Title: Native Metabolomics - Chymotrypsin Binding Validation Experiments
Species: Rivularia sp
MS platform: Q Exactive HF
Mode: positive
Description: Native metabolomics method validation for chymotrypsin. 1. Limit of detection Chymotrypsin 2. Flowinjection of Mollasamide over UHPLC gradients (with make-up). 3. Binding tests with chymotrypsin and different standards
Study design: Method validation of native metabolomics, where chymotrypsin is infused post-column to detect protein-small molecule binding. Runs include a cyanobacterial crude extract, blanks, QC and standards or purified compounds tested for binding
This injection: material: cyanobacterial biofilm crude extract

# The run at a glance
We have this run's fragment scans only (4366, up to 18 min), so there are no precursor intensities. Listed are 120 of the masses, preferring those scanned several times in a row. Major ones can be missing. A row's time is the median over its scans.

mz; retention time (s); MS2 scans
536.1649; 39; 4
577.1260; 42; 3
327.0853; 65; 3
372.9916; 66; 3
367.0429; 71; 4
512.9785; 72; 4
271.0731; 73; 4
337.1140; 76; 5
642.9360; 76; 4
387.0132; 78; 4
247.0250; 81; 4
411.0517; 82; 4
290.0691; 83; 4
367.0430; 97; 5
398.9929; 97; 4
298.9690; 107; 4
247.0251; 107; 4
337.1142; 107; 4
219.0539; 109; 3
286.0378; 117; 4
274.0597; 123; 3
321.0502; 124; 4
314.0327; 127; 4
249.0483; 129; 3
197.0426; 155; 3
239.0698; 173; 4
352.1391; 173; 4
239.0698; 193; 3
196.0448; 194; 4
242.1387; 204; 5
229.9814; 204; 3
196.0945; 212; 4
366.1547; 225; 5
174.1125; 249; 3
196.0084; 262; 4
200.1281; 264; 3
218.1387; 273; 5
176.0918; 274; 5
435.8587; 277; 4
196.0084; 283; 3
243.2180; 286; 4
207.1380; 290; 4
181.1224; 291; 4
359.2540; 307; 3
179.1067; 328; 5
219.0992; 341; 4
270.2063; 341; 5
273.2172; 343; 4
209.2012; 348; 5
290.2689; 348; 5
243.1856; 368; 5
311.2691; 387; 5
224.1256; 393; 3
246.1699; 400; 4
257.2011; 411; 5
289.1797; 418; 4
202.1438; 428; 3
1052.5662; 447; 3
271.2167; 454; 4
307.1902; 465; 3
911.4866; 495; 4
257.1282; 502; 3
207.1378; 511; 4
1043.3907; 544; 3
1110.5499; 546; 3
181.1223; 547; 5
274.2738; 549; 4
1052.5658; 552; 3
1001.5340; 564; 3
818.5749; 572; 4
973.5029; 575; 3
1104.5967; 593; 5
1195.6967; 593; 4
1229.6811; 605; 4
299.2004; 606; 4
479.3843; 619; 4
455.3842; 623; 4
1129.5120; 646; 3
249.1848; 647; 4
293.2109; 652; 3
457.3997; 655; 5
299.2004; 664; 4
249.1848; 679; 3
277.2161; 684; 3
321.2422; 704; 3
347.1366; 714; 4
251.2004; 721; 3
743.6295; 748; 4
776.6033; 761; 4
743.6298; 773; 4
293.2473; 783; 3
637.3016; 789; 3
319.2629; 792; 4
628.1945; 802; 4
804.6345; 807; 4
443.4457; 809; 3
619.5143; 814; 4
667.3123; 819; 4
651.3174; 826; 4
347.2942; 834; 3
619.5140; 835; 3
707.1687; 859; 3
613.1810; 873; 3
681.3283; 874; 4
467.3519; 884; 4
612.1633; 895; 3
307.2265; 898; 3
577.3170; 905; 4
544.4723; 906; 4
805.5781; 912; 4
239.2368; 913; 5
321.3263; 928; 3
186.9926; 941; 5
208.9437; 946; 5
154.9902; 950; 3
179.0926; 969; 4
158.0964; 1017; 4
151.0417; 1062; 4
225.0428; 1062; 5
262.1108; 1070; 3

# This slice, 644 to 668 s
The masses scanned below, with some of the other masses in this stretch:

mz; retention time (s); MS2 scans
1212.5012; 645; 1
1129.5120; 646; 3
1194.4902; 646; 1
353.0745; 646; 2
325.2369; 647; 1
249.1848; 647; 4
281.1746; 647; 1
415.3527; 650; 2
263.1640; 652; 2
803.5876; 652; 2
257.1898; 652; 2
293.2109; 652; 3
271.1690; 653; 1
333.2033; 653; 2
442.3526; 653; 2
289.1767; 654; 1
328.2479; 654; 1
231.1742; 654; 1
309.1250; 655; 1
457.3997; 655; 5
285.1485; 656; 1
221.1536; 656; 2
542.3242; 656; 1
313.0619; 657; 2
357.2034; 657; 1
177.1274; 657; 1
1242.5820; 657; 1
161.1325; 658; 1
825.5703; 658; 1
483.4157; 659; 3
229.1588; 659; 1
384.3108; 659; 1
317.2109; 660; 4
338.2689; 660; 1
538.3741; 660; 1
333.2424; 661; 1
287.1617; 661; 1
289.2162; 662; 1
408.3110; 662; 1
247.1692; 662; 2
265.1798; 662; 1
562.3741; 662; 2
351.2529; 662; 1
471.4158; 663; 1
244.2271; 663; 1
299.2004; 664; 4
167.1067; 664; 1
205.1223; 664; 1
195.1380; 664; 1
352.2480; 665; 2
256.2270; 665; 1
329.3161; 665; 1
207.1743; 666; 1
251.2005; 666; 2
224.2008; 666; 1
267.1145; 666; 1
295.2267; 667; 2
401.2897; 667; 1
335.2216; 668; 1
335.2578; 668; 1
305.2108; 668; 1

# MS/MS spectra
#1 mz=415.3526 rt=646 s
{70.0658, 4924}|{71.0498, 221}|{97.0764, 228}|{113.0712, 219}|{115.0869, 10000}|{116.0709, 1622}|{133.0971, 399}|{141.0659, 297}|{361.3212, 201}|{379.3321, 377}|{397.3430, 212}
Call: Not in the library, but it fragments like 3-hydroxyhexadecanoyl ornithine (CCCCCCCCCCCCCC(O)CC(=O)NC(CCCN)C(=O)O) offset by +28.0313 = +C2H4. Formula C23H46N2O4, [M+H]+. The link is tentative.
Assigned peaks:
m/z 397.3430 C23H45N2O3+ (H2O lost)
m/z 379.3321 C23H43N2O2+ (2 H2O lost)
m/z 133.0971 C5H13N2O2+
m/z 116.0709 C5H10NO2+
m/z 115.0869 C5H11N2O+
m/z 113.0712 C5H9N2O+
m/z 70.0658 C4H8N+

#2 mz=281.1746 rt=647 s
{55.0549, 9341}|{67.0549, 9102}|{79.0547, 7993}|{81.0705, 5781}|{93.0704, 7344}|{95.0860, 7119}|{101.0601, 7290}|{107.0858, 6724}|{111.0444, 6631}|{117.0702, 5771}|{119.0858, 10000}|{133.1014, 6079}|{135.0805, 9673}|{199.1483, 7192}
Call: [M+H]+ of C16H24O4, probably CC1CCCC=CC2CC(O)CC2C(O)C=CC(=O)O1. Estimated probability 0.80.
Possible structures for C16H24O4 [M+H]+ (probability):
CC1CCCC=CC2CC(O)CC2C(O)C=CC(=O)O1 (0.80)
cyclohexadecane-1,2,9,10-tetrone, O=C1CCCCCCC(=O)C(=O)CCCCCCC1=O (0.06)
none of these (0.14)
Assigned peaks:
m/z 199.1483 C15H19+
m/z 135.0805 C9H11O+
m/z 133.1014 C10H13+
m/z 119.0858 C9H11+
m/z 117.0702 C9H9+
m/z 111.0444 C6H7O2+
m/z 107.0858 C8H11+
m/z 101.0601 C5H9O2+
m/z 95.0860 C7H11+
m/z 93.0704 C7H9+
m/z 81.0705 C6H9+
m/z 79.0547 C6H7+
m/z 67.0549 C5H7+
m/z 55.0549 C4H7+

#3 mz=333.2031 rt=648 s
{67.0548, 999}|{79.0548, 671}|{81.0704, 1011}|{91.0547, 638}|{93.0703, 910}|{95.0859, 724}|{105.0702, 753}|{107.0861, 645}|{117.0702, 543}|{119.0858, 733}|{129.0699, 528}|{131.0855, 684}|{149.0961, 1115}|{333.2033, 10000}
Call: Ion formula probably C18H30NaO4+. This spectrum alone may not be enough to confirm it. Estimated probability 0.67.
Assigned peaks:
m/z 333.2033 precursor
m/z 149.0961 C10H13O+
m/z 131.0855 C10H11+
m/z 129.0699 C10H9+
m/z 119.0858 C9H11+
m/z 117.0702 C9H9+
m/z 107.0861 C8H11+
m/z 105.0702 C8H9+
m/z 95.0859 C7H11+
m/z 93.0703 C7H9+
m/z 91.0547 C7H7+
m/z 81.0704 C6H9+
m/z 79.0548 C6H7+
m/z 67.0548 C5H7+

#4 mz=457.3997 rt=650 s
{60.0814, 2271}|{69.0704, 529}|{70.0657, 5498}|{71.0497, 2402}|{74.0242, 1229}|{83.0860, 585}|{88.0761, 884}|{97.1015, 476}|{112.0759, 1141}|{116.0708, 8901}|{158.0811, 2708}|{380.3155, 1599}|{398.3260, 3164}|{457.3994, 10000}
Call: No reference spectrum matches. No confident formula. Small ions: 158.0811 C7H12NO3+, 116.0708 C5H10NO2+, 112.0759 C6H10NO+, 97.1015 C7H13+, 88.0761 C4H10NO+, 83.0860 C6H11+, 74.0242 C2H4NO2+, 71.0497 C4H7O+, 70.0657 C4H8N+, 69.0704 C5H9+. Commonly read as 70.0657 (proline immonium), though other structures fit.

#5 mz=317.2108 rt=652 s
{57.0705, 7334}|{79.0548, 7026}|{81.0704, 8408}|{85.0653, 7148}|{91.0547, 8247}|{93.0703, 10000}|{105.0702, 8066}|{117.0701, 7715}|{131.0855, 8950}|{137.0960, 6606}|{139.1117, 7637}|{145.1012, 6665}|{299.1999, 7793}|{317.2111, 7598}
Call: Ion formula probably C20H29O3+. Estimated probability 0.81.
Assigned peaks:
m/z 317.2111 precursor
m/z 145.1012 C11H13+
m/z 139.1117 C9H15O+
m/z 137.0960 C9H13O+
m/z 131.0855 C10H11+
m/z 117.0701 C9H9+
m/z 105.0702 C8H9+
m/z 93.0703 C7H9+
m/z 91.0547 C7H7+
m/z 85.0653 C5H9O+
m/z 81.0704 C6H9+
m/z 79.0548 C6H7+
m/z 57.0705 C4H9+

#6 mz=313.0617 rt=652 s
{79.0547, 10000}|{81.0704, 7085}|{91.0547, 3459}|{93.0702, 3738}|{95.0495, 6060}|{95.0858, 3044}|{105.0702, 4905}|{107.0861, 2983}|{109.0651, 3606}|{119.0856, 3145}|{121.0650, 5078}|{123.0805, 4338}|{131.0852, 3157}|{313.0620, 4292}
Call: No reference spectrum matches. Formula candidates: C13H15Cl2N4O+, score 0.36. Small ions: 121.0650 C8H9O+, 109.0651 C7H9O+, 107.0861 C8H11+, 105.0702 C8H9+, 95.0858 C7H11+, 95.0495 C6H7O+, 93.0702 C7H9+, 91.0547 C7H7+, 81.0704 C6H9+, 79.0547 C6H7+. Commonly read as 91.0547 (benzyl or tropylium), though other structures fit.

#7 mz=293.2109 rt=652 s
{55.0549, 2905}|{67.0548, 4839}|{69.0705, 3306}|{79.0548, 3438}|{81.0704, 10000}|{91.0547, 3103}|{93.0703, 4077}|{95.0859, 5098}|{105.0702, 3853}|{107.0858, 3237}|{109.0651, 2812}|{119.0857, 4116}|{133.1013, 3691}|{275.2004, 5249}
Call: Ion formula C18H29O3+; adduct and structure open. Estimated probability 1.00. Likely class: Fatty Acyls.
Assigned peaks:
m/z 275.2004 C18H27O2+ (H2O lost)
m/z 133.1013 C10H13+
m/z 119.0857 C9H11+
m/z 109.0651 C7H9O+
m/z 107.0858 C8H11+
m/z 105.0702 C8H9+
m/z 95.0859 C7H11+
m/z 93.0703 C7H9+
m/z 91.0547 C7H7+
m/z 81.0704 C6H9+
m/z 79.0548 C6H7+
m/z 69.0705 C5H9+
m/z 67.0548 C5H7+
m/z 55.0549 C4H7+

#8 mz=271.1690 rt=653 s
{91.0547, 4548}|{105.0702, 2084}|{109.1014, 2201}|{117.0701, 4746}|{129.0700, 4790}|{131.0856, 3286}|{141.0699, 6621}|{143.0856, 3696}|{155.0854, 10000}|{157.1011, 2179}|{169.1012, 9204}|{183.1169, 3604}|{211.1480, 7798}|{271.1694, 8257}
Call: Ion formula C18H23O2+; adduct and structure open. Estimated probability 1.00.
Assigned peaks:
m/z 271.1694 precursor
m/z 211.1480 C16H19+ (C2H4O2 lost)
m/z 183.1169 C14H15+ (C4H8O2 lost)
m/z 169.1012 C13H13+
m/z 157.1011 C12H13+
m/z 155.0854 C12H11+
m/z 143.0856 C11H11+
m/z 141.0699 C11H9+
m/z 131.0856 C10H11+
m/z 129.0700 C10H9+
m/z 117.0701 C9H9+
m/z 109.1014 C8H13+
m/z 105.0702 C8H9+
m/z 91.0547 C7H7+

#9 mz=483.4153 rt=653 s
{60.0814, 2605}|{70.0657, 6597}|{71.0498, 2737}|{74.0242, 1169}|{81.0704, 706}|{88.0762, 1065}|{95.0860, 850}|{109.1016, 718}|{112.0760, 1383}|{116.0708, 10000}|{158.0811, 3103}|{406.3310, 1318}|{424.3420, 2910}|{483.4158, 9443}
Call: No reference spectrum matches. No confident formula. Losses from the precursor: C3H9N to 424.3420. Small ions: 116.0708 C5H10NO2+, 112.0760 C6H10NO+, 109.1016 C8H13+, 95.0860 C7H11+, 88.0762 C4H10NO+, 81.0704 C6H9+, 74.0242 C2H4NO2+, 71.0498 C4H7O+, 70.0657 C4H8N+. Commonly read as 70.0657 (proline immonium), though other structures fit.

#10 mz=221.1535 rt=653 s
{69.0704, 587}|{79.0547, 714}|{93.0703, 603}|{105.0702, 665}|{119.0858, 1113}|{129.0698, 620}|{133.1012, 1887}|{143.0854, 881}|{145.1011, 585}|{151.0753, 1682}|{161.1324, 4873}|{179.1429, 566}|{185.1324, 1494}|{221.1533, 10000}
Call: Ion formula C14H21O2+; adduct and structure open. Estimated probability 0.99.
Assigned peaks:
m/z 221.1533 precursor
m/z 185.1324 C14H17+ (2 H2O lost)
m/z 179.1429 C12H19O+ (C2H2O lost)
m/z 161.1324 C12H17+ (C2H4O2 lost)
m/z 151.0753 C9H11O2+ (C5H10 lost)
m/z 145.1011 C11H13+ (C3H8O2 lost)
m/z 143.0854 C11H11+
m/z 133.1012 C10H13+ (C4H8O2 lost)
m/z 119.0858 C9H11+
m/z 105.0702 C8H9+
m/z 93.0703 C7H9+
m/z 79.0547 C6H7+
m/z 69.0704 C5H9+

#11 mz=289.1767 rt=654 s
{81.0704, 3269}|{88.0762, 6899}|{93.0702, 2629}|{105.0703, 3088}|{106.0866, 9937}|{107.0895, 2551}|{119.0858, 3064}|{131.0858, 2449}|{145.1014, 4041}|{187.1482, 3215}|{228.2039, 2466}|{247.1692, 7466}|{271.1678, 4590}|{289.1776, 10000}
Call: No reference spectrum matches. No confident formula. Losses from the precursor: H2O to 271.1678. Small ions: 119.0858 C9H11+, 106.0866 C4H12NO2+, 105.0703 C8H9+, 93.0702 C7H9+, 88.0762 C4H10NO+, 81.0704 C6H9+.

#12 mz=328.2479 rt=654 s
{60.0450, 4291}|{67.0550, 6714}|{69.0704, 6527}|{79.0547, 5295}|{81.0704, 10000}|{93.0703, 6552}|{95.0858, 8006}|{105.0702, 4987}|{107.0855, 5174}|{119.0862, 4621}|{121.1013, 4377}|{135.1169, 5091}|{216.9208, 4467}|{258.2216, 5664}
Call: Ion formula C18H34NO4+; adduct and structure open. Estimated probability 1.00.
Assigned peaks:
m/z 135.1169 C10H15+
m/z 121.1013 C9H13+
m/z 119.0862 C9H11+
m/z 107.0855 C8H11+
m/z 105.0702 C8H9+
m/z 95.0858 C7H11+
m/z 93.0703 C7H9+
m/z 81.0704 C6H9+
m/z 79.0547 C6H7+
m/z 69.0704 C5H9+
m/z 67.0550 C5H7+

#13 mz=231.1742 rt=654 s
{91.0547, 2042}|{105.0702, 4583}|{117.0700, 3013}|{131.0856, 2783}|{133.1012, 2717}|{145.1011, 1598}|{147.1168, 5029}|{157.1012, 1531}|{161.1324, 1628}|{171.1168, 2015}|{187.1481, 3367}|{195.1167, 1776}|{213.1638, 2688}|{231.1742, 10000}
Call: Ion formula C16H23O+; adduct and structure open. Estimated probability 1.00.
Assigned peaks:
m/z 231.1742 precursor
m/z 213.1638 C16H21+ (H2O lost)
m/z 187.1481 C14H19+ (C2H4O lost)
m/z 171.1168 C13H15+ (C3H8O lost)
m/z 161.1324 C12H17+ (C4H6O lost)
m/z 157.1012 C12H13+ (C4H10O lost)
m/z 147.1168 C11H15+ (C5H8O lost)
m/z 145.1011 C11H13+ (C5H10O lost)
m/z 133.1012 C10H13+ (C6H10O lost)
m/z 131.0856 C10H11+
m/z 117.0700 C9H9+
m/z 105.0702 C8H9+
m/z 91.0547 C7H7+

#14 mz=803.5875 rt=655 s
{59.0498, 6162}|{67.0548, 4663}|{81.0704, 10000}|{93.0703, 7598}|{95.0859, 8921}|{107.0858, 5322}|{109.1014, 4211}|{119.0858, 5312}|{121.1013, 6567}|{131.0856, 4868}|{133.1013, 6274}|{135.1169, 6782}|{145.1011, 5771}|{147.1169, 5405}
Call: Ion formula probably C44H83O12+. Estimated probability 0.50.
Assigned peaks:
m/z 147.1169 C11H15+
m/z 145.1011 C11H13+
m/z 135.1169 C10H15+
m/z 133.1013 C10H13+
m/z 131.0856 C10H11+
m/z 121.1013 C9H13+
m/z 119.0858 C9H11+
m/z 109.1014 C8H13+
m/z 107.0858 C8H11+
m/z 95.0859 C7H11+
m/z 93.0703 C7H9+
m/z 81.0704 C6H9+
m/z 67.0548 C5H7+
m/z 59.0498 C3H7O+

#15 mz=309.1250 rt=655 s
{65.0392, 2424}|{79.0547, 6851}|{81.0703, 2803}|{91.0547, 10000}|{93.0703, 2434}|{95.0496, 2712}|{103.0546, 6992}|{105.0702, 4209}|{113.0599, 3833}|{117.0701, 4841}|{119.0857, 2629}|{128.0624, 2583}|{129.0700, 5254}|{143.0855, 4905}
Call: Ion formula probably C18H22KO2+. Another ion of the same compound would help confirm this. Estimated probability 0.90.
Assigned peaks:
m/z 143.0855 C11H11+
m/z 129.0700 C10H9+
m/z 128.0624 C10H8+•
m/z 119.0857 C9H11+
m/z 117.0701 C9H9+
m/z 113.0599 C6H9O2+
m/z 105.0702 C8H9+
m/z 103.0546 C8H7+
m/z 95.0496 C6H7O+
m/z 93.0703 C7H9+
m/z 91.0547 C7H7+
m/z 81.0703 C6H9+
m/z 79.0547 C6H7+
m/z 65.0392 C5H5+

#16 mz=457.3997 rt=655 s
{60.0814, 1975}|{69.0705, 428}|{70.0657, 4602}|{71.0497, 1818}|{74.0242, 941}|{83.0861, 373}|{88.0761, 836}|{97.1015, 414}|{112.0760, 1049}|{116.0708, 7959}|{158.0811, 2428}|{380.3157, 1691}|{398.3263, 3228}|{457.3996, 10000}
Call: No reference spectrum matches. No confident formula. Losses from the precursor: C3H9N to 398.3263. Small ions: 158.0811 C7H12NO3+, 116.0708 C5H10NO2+, 112.0760 C6H10NO+, 97.1015 C7H13+, 88.0761 C4H10NO+, 74.0242 C2H4NO2+, 71.0497 C4H7O+, 70.0657 C4H8N+, 69.0705 C5H9+. Commonly read as 70.0657 (proline immonium), though other structures fit.

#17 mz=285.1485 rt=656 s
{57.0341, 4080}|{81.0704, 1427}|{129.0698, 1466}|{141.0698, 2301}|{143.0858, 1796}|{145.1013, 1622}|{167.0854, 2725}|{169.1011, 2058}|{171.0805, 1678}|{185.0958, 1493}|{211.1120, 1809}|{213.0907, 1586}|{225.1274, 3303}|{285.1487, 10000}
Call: Ion formula C18H21O3+; adduct and structure open. Estimated probability 0.98.
Assigned peaks:
m/z 285.1487 precursor
m/z 225.1274 C16H17O+ (C2H4O2 lost)
m/z 213.0907 C14H13O2+ (C4H8O lost)
m/z 211.1120 C15H15O+ (C3H6O2 lost)
m/z 185.0958 C13H13O+
m/z 171.0805 C12H11O+
m/z 169.1011 C13H13+
m/z 167.0854 C13H11+
m/z 145.1013 C11H13+
m/z 143.0858 C11H11+
m/z 141.0698 C11H9+
m/z 129.0698 C10H9+
m/z 81.0704 C6H9+
m/z 57.0341 C3H5O+

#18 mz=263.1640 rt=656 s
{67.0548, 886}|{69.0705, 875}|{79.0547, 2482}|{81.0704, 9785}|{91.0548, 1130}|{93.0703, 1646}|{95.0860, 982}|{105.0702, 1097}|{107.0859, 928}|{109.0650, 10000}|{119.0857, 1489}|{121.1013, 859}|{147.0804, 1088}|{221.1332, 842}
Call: Comes out with scan 2, and the two masses fit one molecule, C16H24O4, as [M+H]+ there and [M+H-H2O]+ here. That would make the ion C16H23O3+.
Assigned peaks:
m/z 147.0804 C10H11O+
m/z 121.1013 C9H13+
m/z 119.0857 C9H11+
m/z 109.0650 C7H9O+
m/z 107.0859 C8H11+
m/z 105.0702 C8H9+
m/z 95.0860 C7H11+
m/z 93.0703 C7H9+
m/z 91.0548 C7H7+
m/z 81.0704 C6H9+
m/z 79.0547 C6H7+
m/z 69.0705 C5H9+
m/z 67.0548 C5H7+

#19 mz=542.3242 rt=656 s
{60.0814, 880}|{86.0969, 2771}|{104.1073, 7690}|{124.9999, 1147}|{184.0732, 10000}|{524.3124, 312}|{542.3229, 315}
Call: Fragments are those of a lysophosphatidylcholine. Mass fits LPC 20:5, C28H48NO7P, as [M+H]+. Double-bond position and branching are not determined.
Assigned peaks:
m/z 542.3229 precursor
m/z 184.0732 C5H15NO4P+
m/z 124.9999 C2H6O4P+
m/z 104.1073 C5H14NO+
m/z 86.0969 C5H12N+
m/z 60.0814 C3H10N+

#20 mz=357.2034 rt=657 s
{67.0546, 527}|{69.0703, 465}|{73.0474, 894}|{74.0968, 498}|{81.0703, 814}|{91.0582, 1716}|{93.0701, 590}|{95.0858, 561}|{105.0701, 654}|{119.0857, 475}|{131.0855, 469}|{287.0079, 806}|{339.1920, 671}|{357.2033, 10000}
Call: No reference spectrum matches. No confident formula. Small ions: 131.0855 C10H11+, 119.0857 C9H11+, 105.0701 C8H9+, 95.0858 C7H11+, 93.0701 C7H9+, 81.0703 C6H9+, 74.0968 C4H12N+, 69.0703 C5H9+, 67.0546 C5H7+.

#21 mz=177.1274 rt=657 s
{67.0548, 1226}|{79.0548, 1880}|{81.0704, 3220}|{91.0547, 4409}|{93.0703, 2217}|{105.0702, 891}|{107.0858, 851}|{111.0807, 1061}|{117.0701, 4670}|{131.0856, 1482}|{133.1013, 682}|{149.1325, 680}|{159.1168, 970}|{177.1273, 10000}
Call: Ion formula C12H17O+; adduct and structure open. Estimated probability 1.00.
Assigned peaks:
m/z 177.1273 precursor
m/z 159.1168 C12H15+ (H2O lost)
m/z 149.1325 C11H17+ (CO lost)
m/z 133.1013 C10H13+ (C2H4O lost)
m/z 131.0856 C10H11+ (C2H6O lost)
m/z 117.0701 C9H9+ (C3H8O lost)
m/z 111.0807 C7H11O+ (C5H6 lost)
m/z 107.0858 C8H11+ (C4H6O lost)
m/z 105.0702 C8H9+ (C4H8O lost)
m/z 93.0703 C7H9+ (C5H8O lost)
m/z 91.0547 C7H7+ (C5H10O lost)
m/z 81.0704 C6H9+ (C6H8O lost)
m/z 79.0548 C6H7+ (C6H10O lost)
m/z 67.0548 C5H7+

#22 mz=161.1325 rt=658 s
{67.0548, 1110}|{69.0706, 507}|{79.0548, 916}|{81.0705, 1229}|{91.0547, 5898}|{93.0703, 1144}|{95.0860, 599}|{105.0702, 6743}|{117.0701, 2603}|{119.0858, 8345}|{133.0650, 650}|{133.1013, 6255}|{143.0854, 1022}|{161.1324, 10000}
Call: Ion formula C12H17+; adduct and structure open. Estimated probability 0.99.
Assigned peaks:
m/z 161.1324 precursor
m/z 133.1013 C10H13+ (C2H4 lost)
m/z 119.0858 C9H11+ (C3H6 lost)
m/z 117.0701 C9H9+ (C3H8 lost)
m/z 105.0702 C8H9+ (C4H8 lost)
m/z 95.0860 C7H11+ (C5H6 lost)
m/z 93.0703 C7H9+ (C5H8 lost)
m/z 91.0547 C7H7+ (C5H10 lost)
m/z 81.0705 C6H9+ (C6H8 lost)
m/z 79.0548 C6H7+ (C6H10 lost)
m/z 69.0706 C5H9+ (C7H8 lost)
m/z 67.0548 C5H7+ (C7H10 lost)

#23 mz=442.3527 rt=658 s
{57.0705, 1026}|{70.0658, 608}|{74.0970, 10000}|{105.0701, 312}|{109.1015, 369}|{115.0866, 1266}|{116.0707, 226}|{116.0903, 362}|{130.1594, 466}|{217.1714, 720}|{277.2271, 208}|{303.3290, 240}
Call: Ion formula probably C25H48NO5+. Estimated probability 0.64.
Assigned peaks:
m/z 130.1594 C8H20N+
m/z 74.0970 C4H12N+
m/z 70.0658 C4H8N+
m/z 57.0705 C4H9+

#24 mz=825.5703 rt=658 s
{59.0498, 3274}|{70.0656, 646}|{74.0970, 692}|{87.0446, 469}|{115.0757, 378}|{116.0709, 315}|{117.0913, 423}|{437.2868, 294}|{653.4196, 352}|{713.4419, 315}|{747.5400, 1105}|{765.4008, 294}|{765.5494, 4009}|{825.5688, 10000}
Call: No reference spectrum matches. No confident formula. Small ions: 117.0913 C6H13O2+, 116.0709 C5H10NO2+, 115.0757 C6H11O2+, 87.0446 C4H7O2+, 74.0970 C4H12N+, 70.0656 C4H8N+. Commonly read as 70.0656 (proline immonium), though other structures fit.

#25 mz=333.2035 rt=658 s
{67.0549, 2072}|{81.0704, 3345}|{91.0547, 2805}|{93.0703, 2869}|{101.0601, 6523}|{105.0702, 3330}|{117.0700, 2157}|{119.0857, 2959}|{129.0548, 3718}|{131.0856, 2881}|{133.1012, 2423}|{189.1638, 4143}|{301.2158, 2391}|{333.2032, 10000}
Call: Ion C18H30NaO4+, likely [M+Na]+ of C18H30O4; structure open. Another ion of the same compound would help confirm this. Estimated probability 0.82.
Assigned peaks:
m/z 333.2032 precursor
m/z 189.1638 C14H21+
m/z 133.1012 C10H13+
m/z 131.0856 C10H11+
m/z 129.0548 C6H9O3+
m/z 119.0857 C9H11+
m/z 117.0700 C9H9+
m/z 105.0702 C8H9+
m/z 101.0601 C5H9O2+
m/z 93.0703 C7H9+
m/z 91.0547 C7H7+
m/z 81.0704 C6H9+
m/z 67.0549 C5H7+

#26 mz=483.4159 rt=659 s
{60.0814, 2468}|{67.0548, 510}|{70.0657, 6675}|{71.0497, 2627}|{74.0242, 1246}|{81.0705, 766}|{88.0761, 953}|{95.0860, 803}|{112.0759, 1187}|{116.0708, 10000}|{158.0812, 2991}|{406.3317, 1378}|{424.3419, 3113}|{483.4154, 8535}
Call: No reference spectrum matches. No confident formula. Small ions: 158.0812 C7H12NO3+, 116.0708 C5H10NO2+, 112.0759 C6H10NO+, 95.0860 C7H11+, 88.0761 C4H10NO+, 81.0705 C6H9+, 74.0242 C2H4NO2+, 71.0497 C4H7O+, 70.0657 C4H8N+, 67.0548 C5H7+. Commonly read as 70.0657 (proline immonium), though other structures fit.

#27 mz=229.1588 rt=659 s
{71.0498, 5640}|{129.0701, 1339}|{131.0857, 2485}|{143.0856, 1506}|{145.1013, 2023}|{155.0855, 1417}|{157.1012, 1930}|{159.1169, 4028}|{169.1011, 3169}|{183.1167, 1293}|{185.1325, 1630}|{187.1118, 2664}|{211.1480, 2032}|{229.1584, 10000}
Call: Ion formula C16H21O+; adduct and structure open. Estimated probability 1.00.
Assigned peaks:
m/z 229.1584 precursor
m/z 211.1480 C16H19+ (H2O lost)
m/z 187.1118 C13H15O+ (C3H6 lost)
m/z 185.1325 C14H17+ (C2H4O lost)
m/z 183.1167 C14H15+ (C2H6O lost)
m/z 169.1011 C13H13+ (C3H8O lost)
m/z 159.1169 C12H15+ (C4H6O lost)
m/z 157.1012 C12H13+ (C4H8O lost)
m/z 155.0855 C12H11+ (C4H10O lost)
m/z 145.1013 C11H13+ (C5H8O lost)
m/z 143.0856 C11H11+ (C5H10O lost)
m/z 131.0857 C10H11+ (C6H10O lost)
m/z 129.0701 C10H9+
m/z 71.0498 C4H7O+

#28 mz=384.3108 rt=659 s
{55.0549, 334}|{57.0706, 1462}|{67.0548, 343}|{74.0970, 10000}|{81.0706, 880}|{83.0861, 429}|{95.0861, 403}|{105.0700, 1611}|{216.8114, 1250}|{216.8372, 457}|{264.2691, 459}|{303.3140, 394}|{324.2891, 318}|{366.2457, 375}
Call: Ion formula probably C22H42NO4+. Estimated probability 0.84.
Assigned peaks:
m/z 264.2691 C18H34N+
m/z 105.0700 C8H9+
m/z 95.0861 C7H11+
m/z 83.0861 C6H11+
m/z 81.0706 C6H9+
m/z 74.0970 C4H12N+
m/z 57.0706 C4H9+

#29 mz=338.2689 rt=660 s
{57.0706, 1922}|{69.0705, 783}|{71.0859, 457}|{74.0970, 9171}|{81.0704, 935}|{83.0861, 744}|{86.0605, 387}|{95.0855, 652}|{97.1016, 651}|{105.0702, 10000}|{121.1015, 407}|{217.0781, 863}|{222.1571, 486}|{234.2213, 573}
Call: Ion formula C20H36NO3+; adduct and structure open. Estimated probability 0.99.
Assigned peaks:
m/z 234.2213 C16H28N+
m/z 121.1015 C9H13+
m/z 105.0702 C8H9+
m/z 97.1016 C7H13+
m/z 95.0855 C7H11+
m/z 83.0861 C6H11+
m/z 81.0704 C6H9+
m/z 74.0970 C4H12N+
m/z 71.0859 C5H11+
m/z 69.0705 C5H9+
m/z 57.0706 C4H9+

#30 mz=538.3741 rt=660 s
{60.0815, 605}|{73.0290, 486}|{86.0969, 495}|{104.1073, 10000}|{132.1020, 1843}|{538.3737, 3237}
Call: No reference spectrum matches. Formula candidates: C30H52NO7+, score 0.65. Top candidate: [M+H]+ of C30H51NO7. If C30H52NO7+: assigned ions: 132.1020 C6H14NO2+, 104.1073 C5H14NO+, 86.0969 C5H12N+, 73.0290 C3H5O2+, 60.0815 C3H10N+.

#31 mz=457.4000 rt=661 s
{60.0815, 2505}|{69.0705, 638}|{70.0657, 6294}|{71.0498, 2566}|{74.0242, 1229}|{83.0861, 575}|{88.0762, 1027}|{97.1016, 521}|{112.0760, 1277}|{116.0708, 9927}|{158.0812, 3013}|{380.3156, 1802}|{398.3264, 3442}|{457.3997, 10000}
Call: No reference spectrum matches. Formula candidates: C26H53N2O4+, score 0.48. Small ions: 158.0812 C7H12NO3+, 116.0708 C5H10NO2+, 112.0760 C6H10NO+, 97.1016 C7H13+, 88.0762 C4H10NO+, 83.0861 C6H11+, 74.0242 C2H4NO2+, 71.0498 C4H7O+, 70.0657 C4H8N+, 69.0705 C5H9+. Commonly read as 70.0657 (proline immonium), though other structures fit.

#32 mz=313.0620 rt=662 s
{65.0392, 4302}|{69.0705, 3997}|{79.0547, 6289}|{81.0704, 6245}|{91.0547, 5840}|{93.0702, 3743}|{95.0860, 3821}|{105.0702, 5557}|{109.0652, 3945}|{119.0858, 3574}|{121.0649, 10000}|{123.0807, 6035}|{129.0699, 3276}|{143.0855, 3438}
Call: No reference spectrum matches. Formula candidates: C18H14ClO3+, score 0.25. Small ions: 143.0855 C11H11+, 129.0699 C10H9+, 121.0649 C8H9O+, 109.0652 C7H9O+, 105.0702 C8H9+, 95.0860 C7H11+, 93.0702 C7H9+, 91.0547 C7H7+, 81.0704 C6H9+, 79.0547 C6H7+, 69.0705 C5H9+. Commonly read as 91.0547 (benzyl or tropylium), though other structures fit.

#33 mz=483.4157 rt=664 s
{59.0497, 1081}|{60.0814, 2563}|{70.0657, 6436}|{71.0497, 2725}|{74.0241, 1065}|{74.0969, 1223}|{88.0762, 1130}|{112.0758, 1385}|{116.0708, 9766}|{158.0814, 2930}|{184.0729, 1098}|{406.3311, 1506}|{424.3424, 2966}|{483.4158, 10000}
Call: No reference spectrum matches. Formula candidates: C28H55N2O4+, score 0.77. Top candidate: [M+H]+ of C28H54N2O4. If C28H55N2O4+: fragments: 424.3424 C25H46NO4+, 158.0814 C7H12NO3+, 116.0708 C5H10NO2+, 112.0758 C6H10NO+, 88.0762 C4H10NO+, 74.0969 C4H12N+, 74.0241 C2H4NO2+, 71.0497 C4H7O+, 70.0657 C4H8N+, 60.0814 C3H10N+, 59.0497 C3H7O+. Losses from the precursor: C3H9N to 424.3424.

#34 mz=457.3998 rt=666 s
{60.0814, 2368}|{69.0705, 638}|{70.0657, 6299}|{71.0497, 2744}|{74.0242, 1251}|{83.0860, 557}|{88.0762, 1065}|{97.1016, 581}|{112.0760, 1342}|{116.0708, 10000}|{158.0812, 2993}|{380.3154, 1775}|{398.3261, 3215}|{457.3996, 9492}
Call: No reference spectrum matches. No confident formula. Small ions: 158.0812 C7H12NO3+, 116.0708 C5H10NO2+, 112.0760 C6H10NO+, 97.1016 C7H13+, 88.0762 C4H10NO+, 83.0860 C6H11+, 74.0242 C2H4NO2+, 71.0497 C4H7O+, 70.0657 C4H8N+, 69.0705 C5H9+. Commonly read as 70.0657 (proline immonium), though other structures fit.

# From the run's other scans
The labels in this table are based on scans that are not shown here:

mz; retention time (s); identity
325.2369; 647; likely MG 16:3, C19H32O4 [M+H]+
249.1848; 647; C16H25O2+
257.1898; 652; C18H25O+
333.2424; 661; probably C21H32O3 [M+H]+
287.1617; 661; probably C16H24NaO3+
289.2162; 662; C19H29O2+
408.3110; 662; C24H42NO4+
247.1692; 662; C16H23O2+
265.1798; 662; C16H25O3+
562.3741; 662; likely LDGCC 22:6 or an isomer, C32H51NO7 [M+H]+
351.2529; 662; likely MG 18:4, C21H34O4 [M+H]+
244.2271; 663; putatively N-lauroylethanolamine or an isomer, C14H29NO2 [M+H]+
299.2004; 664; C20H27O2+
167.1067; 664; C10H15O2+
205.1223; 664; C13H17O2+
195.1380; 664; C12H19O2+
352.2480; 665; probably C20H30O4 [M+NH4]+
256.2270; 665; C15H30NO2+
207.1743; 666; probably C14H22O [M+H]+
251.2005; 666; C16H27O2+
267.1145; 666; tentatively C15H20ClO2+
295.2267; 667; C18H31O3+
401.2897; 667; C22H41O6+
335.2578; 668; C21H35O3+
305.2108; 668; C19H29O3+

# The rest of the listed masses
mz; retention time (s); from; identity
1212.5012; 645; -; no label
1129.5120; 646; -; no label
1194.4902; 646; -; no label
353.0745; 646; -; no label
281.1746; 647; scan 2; likely CC1CCCC=CC2CC(O)CC2C(O)C=CC(=O)O1, C16H24O4 [M+H]+
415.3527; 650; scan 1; probably C23H46N2O4 [M+H]+
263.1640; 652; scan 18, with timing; probably [M+H-H2O]+ of the molecule that gives 281.1746 (likely CC1CCCC=CC2CC(O)CC2C(O)C=CC(=O)O1)
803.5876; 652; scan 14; tentatively C44H83O12+
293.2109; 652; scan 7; C18H29O3+
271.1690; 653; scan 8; C18H23O2+
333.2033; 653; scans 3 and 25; probably C18H30O4 [M+Na]+
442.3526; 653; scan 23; tentatively C25H48NO5+
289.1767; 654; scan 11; no label
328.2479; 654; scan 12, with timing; probably [M+NH4]+ of the molecule that gives 333.2033 (C18H30O4)
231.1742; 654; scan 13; C16H23O+
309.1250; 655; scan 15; tentatively C18H22KO2+
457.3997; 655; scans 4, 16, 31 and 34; no label
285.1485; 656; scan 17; C18H21O3+
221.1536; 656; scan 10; C14H21O2+
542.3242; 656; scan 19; LPC 20:5, C28H48NO7P [M+H]+
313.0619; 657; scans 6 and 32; no label
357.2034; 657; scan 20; no label
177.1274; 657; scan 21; C12H17O+
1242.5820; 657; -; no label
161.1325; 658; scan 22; C12H17+
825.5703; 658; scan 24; no label
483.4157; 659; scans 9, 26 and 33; no label
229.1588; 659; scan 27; C16H21O+
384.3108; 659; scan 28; tentatively C22H42NO4+
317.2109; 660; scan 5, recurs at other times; tentatively C20H29O3+ (perhaps background, or a peak's tail)
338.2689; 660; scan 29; C20H36NO3+
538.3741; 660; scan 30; no label
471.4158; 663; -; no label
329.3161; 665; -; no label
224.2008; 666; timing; probably [M+NH4]+ of the molecule that gives 207.1743 (C14H22O)
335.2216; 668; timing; probably [M+H]+ of the molecule that gives 352.2480 (C20H30O4)

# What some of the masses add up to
- At 647 s, 2 masses probably come from one molecule, likely CC1CCCC=CC2CC(O)CC2C(O)C=CC(=O)O1 (C16H24O4): 281.1746 [M+H]+ and 263.1640 [M+H-H2O]+.
- At 653 s, 2 masses probably come from one molecule, C18H30O4: 333.2033 [M+Na]+ and 328.2479 [M+NH4]+.
- At 665 s, 2 masses probably come from one molecule, C20H30O4: 352.2480 [M+NH4]+ and 335.2216 [M+H]+.
- At 666 s, 2 masses probably come from one molecule, C14H22O: 207.1743 [M+H]+ and 224.2008 [M+NH4]+.